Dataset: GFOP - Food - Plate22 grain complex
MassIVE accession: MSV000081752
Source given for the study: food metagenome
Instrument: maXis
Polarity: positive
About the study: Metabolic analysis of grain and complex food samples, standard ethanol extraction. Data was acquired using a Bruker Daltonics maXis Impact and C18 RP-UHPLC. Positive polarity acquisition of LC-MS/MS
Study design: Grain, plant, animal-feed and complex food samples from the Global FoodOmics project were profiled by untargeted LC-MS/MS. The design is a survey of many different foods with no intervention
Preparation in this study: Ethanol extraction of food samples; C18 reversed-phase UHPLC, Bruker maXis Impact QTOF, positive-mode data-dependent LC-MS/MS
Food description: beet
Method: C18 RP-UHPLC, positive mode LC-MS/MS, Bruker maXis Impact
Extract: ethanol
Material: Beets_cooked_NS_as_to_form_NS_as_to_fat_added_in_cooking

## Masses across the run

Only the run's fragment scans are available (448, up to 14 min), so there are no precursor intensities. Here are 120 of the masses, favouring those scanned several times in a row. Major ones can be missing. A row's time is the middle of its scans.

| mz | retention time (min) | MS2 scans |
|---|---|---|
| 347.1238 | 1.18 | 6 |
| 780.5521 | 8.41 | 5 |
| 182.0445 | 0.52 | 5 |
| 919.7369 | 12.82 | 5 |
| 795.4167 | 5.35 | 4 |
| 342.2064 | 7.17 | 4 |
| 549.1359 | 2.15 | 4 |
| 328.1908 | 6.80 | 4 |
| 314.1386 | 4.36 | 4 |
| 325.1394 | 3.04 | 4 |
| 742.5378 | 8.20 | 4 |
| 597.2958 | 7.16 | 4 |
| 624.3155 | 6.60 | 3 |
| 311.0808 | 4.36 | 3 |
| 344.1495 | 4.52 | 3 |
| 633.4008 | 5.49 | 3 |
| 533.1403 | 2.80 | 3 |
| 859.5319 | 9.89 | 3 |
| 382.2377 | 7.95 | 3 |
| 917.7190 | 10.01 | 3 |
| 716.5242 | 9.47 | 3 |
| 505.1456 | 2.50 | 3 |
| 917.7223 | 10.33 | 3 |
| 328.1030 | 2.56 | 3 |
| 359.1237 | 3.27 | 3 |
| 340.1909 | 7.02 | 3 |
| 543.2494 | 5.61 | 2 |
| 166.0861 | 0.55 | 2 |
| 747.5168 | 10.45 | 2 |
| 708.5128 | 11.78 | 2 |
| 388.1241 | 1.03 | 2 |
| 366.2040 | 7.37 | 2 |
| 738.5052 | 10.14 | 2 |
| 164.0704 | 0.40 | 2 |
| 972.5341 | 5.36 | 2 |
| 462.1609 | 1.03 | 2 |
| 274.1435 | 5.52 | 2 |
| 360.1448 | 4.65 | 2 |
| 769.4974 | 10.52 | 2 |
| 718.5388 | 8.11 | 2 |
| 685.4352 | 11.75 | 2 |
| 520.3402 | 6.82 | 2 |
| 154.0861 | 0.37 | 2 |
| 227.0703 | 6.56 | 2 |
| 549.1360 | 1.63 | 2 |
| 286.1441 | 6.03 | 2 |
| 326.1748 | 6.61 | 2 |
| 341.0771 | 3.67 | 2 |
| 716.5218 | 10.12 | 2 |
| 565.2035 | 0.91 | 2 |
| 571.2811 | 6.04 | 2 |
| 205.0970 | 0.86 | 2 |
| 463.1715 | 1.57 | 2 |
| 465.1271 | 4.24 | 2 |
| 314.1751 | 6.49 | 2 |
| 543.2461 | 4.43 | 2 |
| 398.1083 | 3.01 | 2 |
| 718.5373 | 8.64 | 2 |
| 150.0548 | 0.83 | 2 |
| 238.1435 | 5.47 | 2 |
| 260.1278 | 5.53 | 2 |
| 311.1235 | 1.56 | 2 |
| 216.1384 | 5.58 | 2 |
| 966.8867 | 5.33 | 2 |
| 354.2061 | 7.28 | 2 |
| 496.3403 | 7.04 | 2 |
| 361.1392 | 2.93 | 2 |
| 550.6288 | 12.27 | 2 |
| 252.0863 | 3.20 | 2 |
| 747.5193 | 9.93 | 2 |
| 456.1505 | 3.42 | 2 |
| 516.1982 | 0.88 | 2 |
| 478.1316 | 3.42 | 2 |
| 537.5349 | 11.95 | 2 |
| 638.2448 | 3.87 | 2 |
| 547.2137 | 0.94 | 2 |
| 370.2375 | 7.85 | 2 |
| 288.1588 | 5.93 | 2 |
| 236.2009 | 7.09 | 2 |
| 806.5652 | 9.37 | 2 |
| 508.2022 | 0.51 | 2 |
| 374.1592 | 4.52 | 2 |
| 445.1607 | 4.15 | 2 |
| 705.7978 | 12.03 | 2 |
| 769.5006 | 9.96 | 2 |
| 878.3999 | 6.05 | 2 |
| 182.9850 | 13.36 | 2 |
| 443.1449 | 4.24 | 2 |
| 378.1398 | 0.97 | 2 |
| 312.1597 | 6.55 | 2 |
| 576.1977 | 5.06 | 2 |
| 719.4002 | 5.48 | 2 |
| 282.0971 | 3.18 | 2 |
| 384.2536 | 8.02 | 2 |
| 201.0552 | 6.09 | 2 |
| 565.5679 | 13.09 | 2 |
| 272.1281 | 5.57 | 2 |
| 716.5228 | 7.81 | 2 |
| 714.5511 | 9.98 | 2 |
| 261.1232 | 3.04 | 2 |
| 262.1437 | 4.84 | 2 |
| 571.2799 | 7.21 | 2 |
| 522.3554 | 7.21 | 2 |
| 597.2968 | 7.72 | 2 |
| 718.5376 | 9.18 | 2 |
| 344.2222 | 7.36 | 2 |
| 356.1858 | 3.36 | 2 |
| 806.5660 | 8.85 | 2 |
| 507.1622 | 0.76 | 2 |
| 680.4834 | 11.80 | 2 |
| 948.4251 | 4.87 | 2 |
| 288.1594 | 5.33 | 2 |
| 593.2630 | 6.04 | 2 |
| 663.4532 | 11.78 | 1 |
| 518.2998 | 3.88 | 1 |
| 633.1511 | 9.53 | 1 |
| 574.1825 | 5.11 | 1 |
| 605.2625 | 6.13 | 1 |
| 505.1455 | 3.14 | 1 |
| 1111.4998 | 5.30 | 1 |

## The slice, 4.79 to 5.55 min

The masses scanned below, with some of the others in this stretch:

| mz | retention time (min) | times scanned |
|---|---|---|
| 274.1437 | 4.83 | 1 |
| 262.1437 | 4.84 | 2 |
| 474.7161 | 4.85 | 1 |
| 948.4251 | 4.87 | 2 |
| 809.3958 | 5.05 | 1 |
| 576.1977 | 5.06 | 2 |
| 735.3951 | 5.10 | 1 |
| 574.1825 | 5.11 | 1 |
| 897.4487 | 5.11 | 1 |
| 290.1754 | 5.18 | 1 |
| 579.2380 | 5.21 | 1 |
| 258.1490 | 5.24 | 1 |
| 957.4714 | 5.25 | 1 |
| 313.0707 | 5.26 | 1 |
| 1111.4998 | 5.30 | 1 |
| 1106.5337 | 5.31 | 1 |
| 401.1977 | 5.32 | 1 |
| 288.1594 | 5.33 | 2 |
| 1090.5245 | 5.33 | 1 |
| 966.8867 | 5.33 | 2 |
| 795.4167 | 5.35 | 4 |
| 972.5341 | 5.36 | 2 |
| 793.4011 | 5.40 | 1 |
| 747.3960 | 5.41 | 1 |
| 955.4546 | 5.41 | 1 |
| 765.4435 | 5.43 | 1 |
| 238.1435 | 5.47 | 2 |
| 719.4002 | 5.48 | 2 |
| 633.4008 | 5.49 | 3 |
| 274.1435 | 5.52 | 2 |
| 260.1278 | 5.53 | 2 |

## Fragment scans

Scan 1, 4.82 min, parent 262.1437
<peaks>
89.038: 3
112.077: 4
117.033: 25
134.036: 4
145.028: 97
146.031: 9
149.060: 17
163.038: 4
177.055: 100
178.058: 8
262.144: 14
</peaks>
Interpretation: Composition C15H20NO3+; not identified further. Likely class: Cinnamic acids and derivatives.
Assigned peaks:
  117.033 = C8H5O+
  145.028 = C9H5O2+
  149.060 = C9H9O2+
  177.055 = C10H9O3+ loss of C5H11N
  262.144 = precursor

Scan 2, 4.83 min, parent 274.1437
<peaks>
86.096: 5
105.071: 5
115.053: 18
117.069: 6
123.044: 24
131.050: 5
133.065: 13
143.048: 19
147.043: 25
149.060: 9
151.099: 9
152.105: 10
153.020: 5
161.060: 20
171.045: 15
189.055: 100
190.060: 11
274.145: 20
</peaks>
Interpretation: Composition C16H20NO3+; not identified further.
Assigned peaks:
  86.096 = C5H12N+
  115.053 = C9H7+
  117.069 = C9H9+
  123.044 = C7H7O2+
  131.050 = C9H7O+
  133.065 = C9H9O+
  143.048 = C10H7O+
  147.043 = C9H7O2+
  149.060 = C9H9O2+
  161.060 = C10H9O2+
  171.045 = C11H7O2+
  189.055 = C11H9O3+ loss of C5H11N
  274.145 = precursor

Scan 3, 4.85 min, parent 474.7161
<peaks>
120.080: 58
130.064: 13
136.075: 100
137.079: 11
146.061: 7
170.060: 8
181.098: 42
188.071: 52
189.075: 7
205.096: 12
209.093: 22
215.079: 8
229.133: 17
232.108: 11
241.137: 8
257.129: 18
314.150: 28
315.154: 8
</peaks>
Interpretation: By mass alone: 136.075 C8H10NO+, 120.080 C8H10N+. Commonly read as 136.075 (tyrosine immonium), 120.080 (phenylalanine immonium), though other structures fit. Formula: undetermined. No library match.

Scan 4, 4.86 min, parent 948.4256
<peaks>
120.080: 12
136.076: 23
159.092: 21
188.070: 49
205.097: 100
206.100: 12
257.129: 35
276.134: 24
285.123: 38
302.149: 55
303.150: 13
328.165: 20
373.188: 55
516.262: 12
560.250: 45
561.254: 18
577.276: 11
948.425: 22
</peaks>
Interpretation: Tentative composition C49H58N9O11+.
Assigned peaks:
  120.080 = C8H10N+
  136.076 = C8H10NO+
  159.092 = C10H11N2+
  188.070 = C11H10NO2+
  205.097 = C11H13N2O2+
  257.129 = C15H17N2O2+
  276.134 = C14H18N3O3+
  285.123 = C16H17N2O3+
  302.149 = C16H20N3O3+
  328.165 = C18H22N3O3+
  948.425 = precursor

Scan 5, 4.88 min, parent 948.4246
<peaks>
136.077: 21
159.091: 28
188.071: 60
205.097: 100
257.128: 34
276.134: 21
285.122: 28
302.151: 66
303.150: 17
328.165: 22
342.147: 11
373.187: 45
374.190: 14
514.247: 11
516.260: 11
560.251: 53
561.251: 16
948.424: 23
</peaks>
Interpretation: Tentative composition C49H58N9O11+.
Assigned peaks:
  159.091 = C10H11N2+
  188.071 = C11H10NO2+
  205.097 = C11H13N2O2+
  257.128 = C15H17N2O2+
  276.134 = C14H18N3O3+
  285.122 = C16H17N2O3+
  328.165 = C18H22N3O3+
  948.424 = precursor

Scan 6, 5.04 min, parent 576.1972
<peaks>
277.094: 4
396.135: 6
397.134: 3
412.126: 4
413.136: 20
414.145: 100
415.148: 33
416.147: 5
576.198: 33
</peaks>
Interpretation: Neutral losses: C6H10O5 to 414.145. Tentative formulas, best first: C30H30N3O9+ 0.15. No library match.

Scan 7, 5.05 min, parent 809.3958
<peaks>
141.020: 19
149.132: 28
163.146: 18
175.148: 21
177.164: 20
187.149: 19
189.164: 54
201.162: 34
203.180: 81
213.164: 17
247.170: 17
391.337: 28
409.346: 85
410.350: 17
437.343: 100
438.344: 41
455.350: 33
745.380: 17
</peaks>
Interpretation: Tentative composition C41H61O16+.
Ranked candidates for C41H60O16 [M+H]+:
  CC1(C)CCC2(C(=O)O)CCC3(C)C(=CCC4C5(C)CCC(OC6OC(C(=O)O)C7OC(O)(C(=O)O)C(OCC(=O)O)OC7C6O)C(C)(CO)C5CCC43C)C2C1 (in silico) (0.13)
  not listed (0.87)
Assigned peaks:
  149.132 = C11H17+
  175.148 = C13H19+
  177.164 = C13H21+
  189.164 = C14H21+
  213.164 = C16H21+
  409.346 = C29H45O+
  437.343 = C30H45O2+
  455.350 = C30H47O3+
  745.380 = C40H57O13+ loss of CH2O2 + H2O

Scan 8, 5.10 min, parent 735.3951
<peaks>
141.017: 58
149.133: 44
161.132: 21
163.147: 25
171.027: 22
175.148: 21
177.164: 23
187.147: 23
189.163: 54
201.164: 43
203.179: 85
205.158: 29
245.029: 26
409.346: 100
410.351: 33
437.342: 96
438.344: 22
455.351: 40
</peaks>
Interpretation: C39H59O13+; most likely C39H58O13 as [M+H]+. No structure assigned.
Assigned peaks:
  141.017 = C6H5O4+
  149.133 = C11H17+
  161.132 = C12H17+
  163.147 = C12H19+
  175.148 = C13H19+
  177.164 = C13H21+
  187.147 = C14H19+
  189.163 = C14H21+
  201.164 = C15H21+
  203.179 = C15H23+
  205.158 = C14H21O+
  245.029 = C9H9O8+
  409.346 = C29H45O+
  437.342 = C30H45O2+
  455.351 = C30H47O3+

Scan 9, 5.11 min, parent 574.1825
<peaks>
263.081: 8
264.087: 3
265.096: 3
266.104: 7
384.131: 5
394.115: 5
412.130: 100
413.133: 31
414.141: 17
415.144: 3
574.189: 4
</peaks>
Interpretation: Neutral losses: C6H10O5 to 412.130. Tentative formulas, best first: C30H28N3O9+ 0.15. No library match.

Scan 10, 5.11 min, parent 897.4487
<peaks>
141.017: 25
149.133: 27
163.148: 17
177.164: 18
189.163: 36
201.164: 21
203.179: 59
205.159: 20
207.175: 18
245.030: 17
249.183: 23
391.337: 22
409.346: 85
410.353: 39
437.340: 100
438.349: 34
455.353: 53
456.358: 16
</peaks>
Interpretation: Tentative composition C45H69O18+. Likely class: Prenol lipids.
Assigned peaks:
  149.133 = C11H17+
  163.148 = C12H19+
  177.164 = C13H21+
  189.163 = C14H21+
  201.164 = C15H21+
  203.179 = C15H23+
  205.159 = C14H21O+
  207.175 = C14H23O+
  245.030 = C9H9O8+
  391.337 = C29H43+
  409.346 = C29H45O+
  410.353 = C29H46O+•
  437.340 = C30H45O2+
  438.349 = C30H46O2+•
  455.353 = C30H47O3+

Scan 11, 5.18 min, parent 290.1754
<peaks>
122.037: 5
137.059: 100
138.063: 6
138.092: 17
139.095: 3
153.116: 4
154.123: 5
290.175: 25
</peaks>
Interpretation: Composition C17H24NO3+; not identified further. Likely class: Phenols.
Assigned peaks:
  137.059 = C8H9O2+
  138.092 = C8H12NO+
  154.123 = C9H16NO+
  290.175 = precursor

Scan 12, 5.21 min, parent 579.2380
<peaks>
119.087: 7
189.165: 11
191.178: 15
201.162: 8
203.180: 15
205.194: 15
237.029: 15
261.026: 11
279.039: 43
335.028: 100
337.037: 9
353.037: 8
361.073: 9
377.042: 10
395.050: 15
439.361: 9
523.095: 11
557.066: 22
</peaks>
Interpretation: Formula: undetermined. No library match.

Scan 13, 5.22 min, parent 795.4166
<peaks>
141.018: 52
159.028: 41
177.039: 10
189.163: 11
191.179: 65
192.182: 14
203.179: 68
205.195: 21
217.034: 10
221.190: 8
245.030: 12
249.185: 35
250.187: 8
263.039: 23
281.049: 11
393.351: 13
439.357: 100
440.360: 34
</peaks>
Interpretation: Tentatively Betavulgaroside IV, CC1(C)CCC2(C(=O)O)CCC3(C)C(=CCC4C5(C)CCC(OC6OC(C(=O)O)C(O)C(OC(OCC(=O)O)C(O)C(=O)O)C6O)C(C)(C)C5CCC43C)C2C1 or a related isomer (C41H62O15, [M+H]+).
Assigned peaks:
  141.018 = C6H5O4+
  159.028 = C6H7O5+
  177.039 = C6H9O6+
  189.163 = C14H21+
  191.179 = C14H23+
  203.179 = C15H23+
  205.195 = C15H25+
  217.034 = C8H9O7+
  221.190 = C15H25O+
  245.030 = C9H9O8+
  249.185 = C16H25O2+
  263.039 = C9H11O9+
  281.049 = C9H13O10+
  393.351 = C29H45+
  439.357 = C30H47O2+

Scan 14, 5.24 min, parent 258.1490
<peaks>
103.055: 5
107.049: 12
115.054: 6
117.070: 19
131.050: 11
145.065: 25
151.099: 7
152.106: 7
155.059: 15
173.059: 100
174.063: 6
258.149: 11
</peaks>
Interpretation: Composition C16H20NO2+; not identified further.
Assigned peaks:
  107.049 = C7H7O+
  115.054 = C9H7+
  117.070 = C9H9+
  131.050 = C9H7O+
  145.065 = C10H9O+
  152.106 = C9H14NO+
  173.059 = C11H9O2+ loss of C5H11N
  258.149 = precursor

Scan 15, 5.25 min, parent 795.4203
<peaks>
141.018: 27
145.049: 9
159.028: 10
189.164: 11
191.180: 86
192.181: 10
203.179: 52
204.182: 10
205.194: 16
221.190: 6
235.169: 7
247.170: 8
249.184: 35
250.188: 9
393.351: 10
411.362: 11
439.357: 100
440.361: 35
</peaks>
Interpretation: Tentatively Betavulgaroside IV, CC1(C)CCC2(C(=O)O)CCC3(C)C(=CCC4C5(C)CCC(OC6OC(C(=O)O)C(O)C(OC(OCC(=O)O)C(O)C(=O)O)C6O)C(C)(C)C5CCC43C)C2C1 or a related isomer (C41H62O15, [M+H]+).
Assigned peaks:
  141.018 = C6H5O4+
  145.049 = C6H9O4+
  159.028 = C6H7O5+
  189.164 = C14H21+
  191.180 = C14H23+
  203.179 = C15H23+
  205.194 = C15H25+
  221.190 = C15H25O+
  235.169 = C15H23O2+
  247.170 = C16H23O2+
  249.184 = C16H25O2+
  393.351 = C29H45+
  411.362 = C29H47O+
  439.357 = C30H47O2+

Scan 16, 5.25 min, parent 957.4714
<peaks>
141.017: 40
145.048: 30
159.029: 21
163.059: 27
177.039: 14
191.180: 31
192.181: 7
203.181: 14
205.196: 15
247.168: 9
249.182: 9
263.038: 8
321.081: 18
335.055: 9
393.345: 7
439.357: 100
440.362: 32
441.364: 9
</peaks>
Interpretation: C47H73O20+; most likely C47H72O20 as [M+H]+. No structure assigned. Likely class: Prenol lipids.
Assigned peaks:
  141.017 = C6H5O4+
  159.029 = C6H7O5+
  163.059 = C6H11O5+
  177.039 = C6H9O6+
  191.180 = C14H23+
  205.196 = C15H25+
  247.168 = C16H23O2+
  321.081 = C12H17O10+
  335.055 = C19H11O6+
  439.357 = C30H47O2+

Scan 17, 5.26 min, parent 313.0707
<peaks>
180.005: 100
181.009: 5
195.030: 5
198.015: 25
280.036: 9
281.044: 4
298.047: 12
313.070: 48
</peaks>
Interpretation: C17H13O6+; most likely C17H12O6 as [M+H]+. No structure assigned.
Ranked candidates for C17H12O6 [M+H]+:
  Betavulgarin, COc1c2c(cc3occ(-c4ccccc4O)c(=O)c13)OCO2 (0.49)
  not listed (0.51)
Assigned peaks:
  198.015 = C8H6O6+•
  298.047 = C16H10O6+•
  313.070 = precursor

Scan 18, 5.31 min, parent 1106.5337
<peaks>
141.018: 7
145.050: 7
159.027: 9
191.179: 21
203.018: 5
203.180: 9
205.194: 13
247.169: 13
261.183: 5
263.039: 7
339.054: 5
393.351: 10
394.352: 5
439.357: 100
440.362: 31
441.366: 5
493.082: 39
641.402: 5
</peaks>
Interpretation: Tentative composition C52H84NO24+.
Assigned peaks:
  141.018 = C6H5O4+
  145.050 = C6H9O4+
  191.179 = C14H23+
  203.018 = C7H7O7+
  203.180 = C15H23+
  205.194 = C15H25+
  247.169 = C16H23O2+
  263.039 = C9H11O9+
  339.054 = C11H15O12+
  393.351 = C29H45+
  439.357 = C30H47O2+
  493.082 = C18H21O16+
  641.402 = C38H57O8+

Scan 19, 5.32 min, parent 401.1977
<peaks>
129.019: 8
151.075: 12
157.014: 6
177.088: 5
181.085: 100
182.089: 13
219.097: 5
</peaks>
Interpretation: C23H29O6+; most likely C23H28O6 as [M+H]+. No structure assigned.
Assigned peaks:
  129.019 = C5H5O4+
  151.075 = C9H11O2+
  157.014 = C6H5O5+
  181.085 = C10H13O3+

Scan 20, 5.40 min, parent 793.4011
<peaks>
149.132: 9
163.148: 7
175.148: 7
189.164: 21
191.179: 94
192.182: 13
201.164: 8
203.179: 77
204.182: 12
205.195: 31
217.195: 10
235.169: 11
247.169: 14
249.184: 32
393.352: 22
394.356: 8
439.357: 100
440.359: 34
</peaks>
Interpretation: Tentative composition C41H61O15+.
Ranked candidates for C41H60O15 [M+H]+:
  Betavulgaroside II, CC1(C)CCC2(C(=O)O)CCC3(C)C(=CCC4C5(C)CCC(OC6OC(C(=O)O)C7OC(O)(C(=O)O)C(OCC(=O)O)OC7C6O)C(C)(C)C5CCC43C)C2C1 (0.41)
  not listed (0.59)
Assigned peaks:
  149.132 = C11H17+
  163.148 = C12H19+
  175.148 = C13H19+
  189.164 = C14H21+
  191.179 = C14H23+
  201.164 = C15H21+
  203.179 = C15H23+
  205.195 = C15H25+
  217.195 = C16H25+
  235.169 = C15H23O2+
  247.169 = C16H23O2+
  249.184 = C16H25O2+
  393.352 = C29H45+
  439.357 = C30H47O2+

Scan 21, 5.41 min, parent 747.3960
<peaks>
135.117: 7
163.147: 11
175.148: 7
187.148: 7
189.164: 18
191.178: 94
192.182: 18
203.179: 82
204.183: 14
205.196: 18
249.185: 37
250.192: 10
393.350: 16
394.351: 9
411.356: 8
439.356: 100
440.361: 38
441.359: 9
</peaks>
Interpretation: Tentative composition C40H59O13+. Likely class: Prenol lipids.
Assigned peaks:
  135.117 = C10H15+
  175.148 = C13H19+
  187.148 = C14H19+
  189.164 = C14H21+
  191.178 = C14H23+
  203.179 = C15H23+
  249.185 = C16H25O2+
  393.350 = C29H45+
  439.356 = C30H47O2+

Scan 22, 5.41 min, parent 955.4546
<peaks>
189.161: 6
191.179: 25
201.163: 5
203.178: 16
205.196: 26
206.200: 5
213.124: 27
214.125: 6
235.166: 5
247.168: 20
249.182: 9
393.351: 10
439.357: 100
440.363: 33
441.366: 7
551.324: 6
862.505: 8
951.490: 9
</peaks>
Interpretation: C47H71O20+; most likely C47H70O20 as [M+H]+. No structure assigned. Likely class: Prenol lipids.
Assigned peaks:
  191.179 = C14H23+
  201.163 = C15H21+
  203.178 = C15H23+
  247.168 = C16H23O2+
  393.351 = C29H45+
  439.357 = C30H47O2+

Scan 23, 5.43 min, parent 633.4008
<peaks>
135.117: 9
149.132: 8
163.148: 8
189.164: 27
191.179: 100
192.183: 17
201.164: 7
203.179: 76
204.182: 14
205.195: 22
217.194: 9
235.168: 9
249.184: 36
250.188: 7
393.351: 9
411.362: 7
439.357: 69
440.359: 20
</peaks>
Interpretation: [M+H]+ of C36H56O9; probably Calenduloside E, CC1(C)CCC2(C(=O)O)CCC3(C)C(=CCC4C5(C)CCC(OC6OC(C(=O)O)C(O)C(O)C6O)C(C)(C)C5CCC43C)C2C1 or a near isomer. Likely class: Prenol lipids.
Assigned peaks:
  135.117 = C10H15+
  149.132 = C11H17+
  163.148 = C12H19+
  189.164 = C14H21+
  191.179 = C14H23+
  201.164 = C15H21+
  203.179 = C15H23+
  205.195 = C15H25+
  217.194 = C16H25+
  235.168 = C15H23O2+
  249.184 = C16H25O2+
  393.351 = C29H45+
  411.362 = C29H47O+
  439.357 = C30H47O2+

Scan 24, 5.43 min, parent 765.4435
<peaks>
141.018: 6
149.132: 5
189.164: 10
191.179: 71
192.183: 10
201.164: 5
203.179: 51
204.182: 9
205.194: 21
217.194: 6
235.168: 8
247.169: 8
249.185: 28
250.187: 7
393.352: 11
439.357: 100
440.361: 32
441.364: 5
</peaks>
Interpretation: C41H65O13+; most likely C41H64O13 as [M+H]+. No structure assigned. Likely class: Prenol lipids.
Ranked candidates for C41H64O13 [M+H]+:
  Momordin Ic, CC1(C)CCC2(C(=O)O)CCC3(C)C(=CCC4C5(C)CCC(OC6OC(C(=O)O)C(O)C(OC7OCC(O)C(O)C7O)C6O)C(C)(C)C5CCC43C)C2C1 (0.26)
  Narcissiflorine, CC1(C)CCC2(C(=O)O)CCC3(C)C(=CCC4C5(C)CCC(OC6OC(C(=O)O)C(OC7OC(CO)C(O)C7O)C(O)C6O)C(C)(C)C5CCC43C)C2C1 (0.22)
  CC1(C)CCC2(C(=O)O)CCC3(C)C(=CCC4C5(C)CCC(OC6OC(C(=O)O)C(O)C(O)C6OC6OCC(O)C(O)C6O)C(C)(C)C5CCC43C)C2C1 (0.05)
  not listed (0.47)
Assigned peaks:
  141.018 = C6H5O4+
  149.132 = C11H17+
  189.164 = C14H21+
  191.179 = C14H23+
  201.164 = C15H21+
  203.179 = C15H23+
  205.194 = C15H25+
  217.194 = C16H25+
  235.168 = C15H23O2+
  247.169 = C16H23O2+
  249.185 = C16H25O2+
  393.352 = C29H45+
  439.357 = C30H47O2+

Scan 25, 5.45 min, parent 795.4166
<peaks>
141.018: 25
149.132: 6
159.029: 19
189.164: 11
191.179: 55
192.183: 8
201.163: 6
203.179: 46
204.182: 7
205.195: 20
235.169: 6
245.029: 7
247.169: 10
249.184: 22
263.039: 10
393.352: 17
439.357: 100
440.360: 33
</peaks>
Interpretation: Tentatively Betavulgaroside IV, CC1(C)CCC2(C(=O)O)CCC3(C)C(=CCC4C5(C)CCC(OC6OC(C(=O)O)C(O)C(OC(OCC(=O)O)C(O)C(=O)O)C6O)C(C)(C)C5CCC43C)C2C1 or a related isomer (C41H62O15, [M+H]+).
Assigned peaks:
  141.018 = C6H5O4+
  149.132 = C11H17+
  159.029 = C6H7O5+
  189.164 = C14H21+
  191.179 = C14H23+
  201.163 = C15H21+
  203.179 = C15H23+
  205.195 = C15H25+
  235.169 = C15H23O2+
  245.029 = C9H9O8+
  247.169 = C16H23O2+
  249.184 = C16H25O2+
  263.039 = C9H11O9+
  393.352 = C29H45+
  439.357 = C30H47O2+

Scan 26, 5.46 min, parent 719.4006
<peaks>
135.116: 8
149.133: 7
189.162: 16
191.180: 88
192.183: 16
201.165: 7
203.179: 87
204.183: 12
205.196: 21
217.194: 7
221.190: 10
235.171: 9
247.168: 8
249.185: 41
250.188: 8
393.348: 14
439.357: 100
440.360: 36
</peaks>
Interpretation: C39H59O12+; most likely C39H58O12 as [M+H]+. No structure assigned.
Assigned peaks:
  135.116 = C10H15+
  149.133 = C11H17+
  191.180 = C14H23+
  203.179 = C15H23+
  205.196 = C15H25+
  217.194 = C16H25+
  221.190 = C15H25O+
  247.168 = C16H23O2+
  249.185 = C16H25O2+
  439.357 = C30H47O2+

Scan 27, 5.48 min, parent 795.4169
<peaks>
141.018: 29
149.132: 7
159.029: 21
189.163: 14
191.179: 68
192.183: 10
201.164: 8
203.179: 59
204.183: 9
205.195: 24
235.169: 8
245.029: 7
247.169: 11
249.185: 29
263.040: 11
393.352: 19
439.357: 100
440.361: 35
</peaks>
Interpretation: Tentatively Betavulgaroside IV, CC1(C)CCC2(C(=O)O)CCC3(C)C(=CCC4C5(C)CCC(OC6OC(C(=O)O)C(O)C(OC(OCC(=O)O)C(O)C(=O)O)C6O)C(C)(C)C5CCC43C)C2C1 or a related isomer (C41H62O15, [M+H]+).
Assigned peaks:
  141.018 = C6H5O4+
  149.132 = C11H17+
  159.029 = C6H7O5+
  189.163 = C14H21+
  191.179 = C14H23+
  201.164 = C15H21+
  203.179 = C15H23+
  205.195 = C15H25+
  235.169 = C15H23O2+
  245.029 = C9H9O8+
  247.169 = C16H23O2+
  249.185 = C16H25O2+
  263.040 = C9H11O9+
  393.352 = C29H45+
  439.357 = C30H47O2+

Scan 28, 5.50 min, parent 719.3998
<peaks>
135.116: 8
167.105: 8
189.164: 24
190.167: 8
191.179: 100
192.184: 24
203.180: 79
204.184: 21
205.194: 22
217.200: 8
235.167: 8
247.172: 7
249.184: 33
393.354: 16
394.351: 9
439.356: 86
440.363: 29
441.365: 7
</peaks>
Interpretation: C39H59O12+; most likely C39H58O12 as [M+H]+. No structure assigned.
Assigned peaks:
  135.116 = C10H15+
  189.164 = C14H21+
  191.179 = C14H23+
  203.180 = C15H23+
  205.194 = C15H25+
  249.184 = C16H25O2+
  439.356 = C30H47O2+
  440.363 = C30H48O2+•

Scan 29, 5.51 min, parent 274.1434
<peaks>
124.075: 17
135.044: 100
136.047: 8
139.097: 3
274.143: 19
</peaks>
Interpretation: [M+H]+ of C16H19NO3, probably Piperamide-C5:1, O=C(C=CCCc1ccc2c(c1)OCO2)N1CCCC1. Likely class: Benzodioxoles.
Ranked candidates for C16H19NO3 [M+H]+:
  Piperamide-C5:1, O=C(C=CCCc1ccc2c(c1)OCO2)N1CCCC1 (0.71)
  not listed (0.29)
Assigned peaks:
  124.075 = C7H10NO+ (piece *C=CC(=O)N1CCCC1)
  135.044 = C8H7O2+ methylenedioxybenzyl or methoxybenzoyl
  274.143 = precursor

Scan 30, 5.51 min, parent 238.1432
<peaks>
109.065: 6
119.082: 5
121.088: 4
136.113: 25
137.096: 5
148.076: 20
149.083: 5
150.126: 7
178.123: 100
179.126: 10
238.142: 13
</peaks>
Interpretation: C13H20NO3+; most likely C13H19NO3 as [M+H]+. No structure assigned.
Assigned peaks:
  109.065 = C7H9O+
  136.113 = C9H14N+
  137.096 = C9H13O+
  148.076 = C9H10NO+ loss of C4H10O2
  178.123 = C11H16NO+ loss of C2H4O2
  238.142 = precursor

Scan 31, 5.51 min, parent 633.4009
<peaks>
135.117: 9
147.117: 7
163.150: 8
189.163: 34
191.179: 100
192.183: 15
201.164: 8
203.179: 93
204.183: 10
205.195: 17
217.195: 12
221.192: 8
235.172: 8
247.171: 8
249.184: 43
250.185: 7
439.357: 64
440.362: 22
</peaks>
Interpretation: [M+H]+ of C36H56O9; probably Calenduloside E, CC1(C)CCC2(C(=O)O)CCC3(C)C(=CCC4C5(C)CCC(OC6OC(C(=O)O)C(O)C(O)C6O)C(C)(C)C5CCC43C)C2C1 or a near isomer. Likely class: Prenol lipids.
Assigned peaks:
  135.117 = C10H15+
  147.117 = C11H15+
  189.163 = C14H21+
  191.179 = C14H23+
  201.164 = C15H21+
  203.179 = C15H23+
  205.195 = C15H25+
  217.195 = C16H25+
  249.184 = C16H25O2+
  439.357 = C30H47O2+

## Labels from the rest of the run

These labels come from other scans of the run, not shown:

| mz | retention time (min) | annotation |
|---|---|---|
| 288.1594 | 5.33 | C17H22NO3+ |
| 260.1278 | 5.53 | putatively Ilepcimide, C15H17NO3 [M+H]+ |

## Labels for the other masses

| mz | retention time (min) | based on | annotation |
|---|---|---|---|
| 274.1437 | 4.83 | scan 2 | C16H20NO3+ |
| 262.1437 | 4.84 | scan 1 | C15H20NO3+ |
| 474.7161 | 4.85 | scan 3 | not assigned |
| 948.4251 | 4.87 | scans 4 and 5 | tentatively C49H58N9O11+ |
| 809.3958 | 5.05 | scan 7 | tentatively C41H61O16+ |
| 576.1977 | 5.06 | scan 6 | not assigned |
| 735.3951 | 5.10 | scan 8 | probably C39H58O13 [M+H]+ |
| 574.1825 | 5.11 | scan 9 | not assigned |
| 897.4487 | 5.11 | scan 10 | tentatively C45H69O18+ |
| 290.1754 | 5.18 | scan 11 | C17H24NO3+ |
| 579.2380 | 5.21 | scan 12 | not assigned |
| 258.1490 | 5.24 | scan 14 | C16H20NO2+ |
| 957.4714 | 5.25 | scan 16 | probably C47H72O20 [M+H]+ |
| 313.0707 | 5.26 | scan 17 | probably C17H12O6 [M+H]+ |
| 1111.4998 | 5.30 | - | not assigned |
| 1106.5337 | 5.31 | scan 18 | tentatively C52H84NO24+ |
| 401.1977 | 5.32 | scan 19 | probably C23H28O6 [M+H]+ |
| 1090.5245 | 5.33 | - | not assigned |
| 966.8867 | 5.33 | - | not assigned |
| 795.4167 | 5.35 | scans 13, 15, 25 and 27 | tentatively Betavulgaroside IV or an isomer, C41H62O15 [M+H]+ |
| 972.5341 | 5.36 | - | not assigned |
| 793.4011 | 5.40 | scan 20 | tentatively C41H61O15+ |
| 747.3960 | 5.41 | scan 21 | tentatively C40H59O13+ |
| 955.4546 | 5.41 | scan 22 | probably C47H70O20 [M+H]+ |
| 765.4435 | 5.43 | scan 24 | probably C41H64O13 [M+H]+ |
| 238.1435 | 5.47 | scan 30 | probably C13H19NO3 [M+H]+ |
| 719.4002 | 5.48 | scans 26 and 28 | probably C39H58O12 [M+H]+ |
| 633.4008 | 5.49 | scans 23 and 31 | likely Calenduloside E or an isomer, C36H56O9 [M+H]+ |
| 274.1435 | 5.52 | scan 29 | likely Piperamide-C5:1, C16H19NO3 [M+H]+ |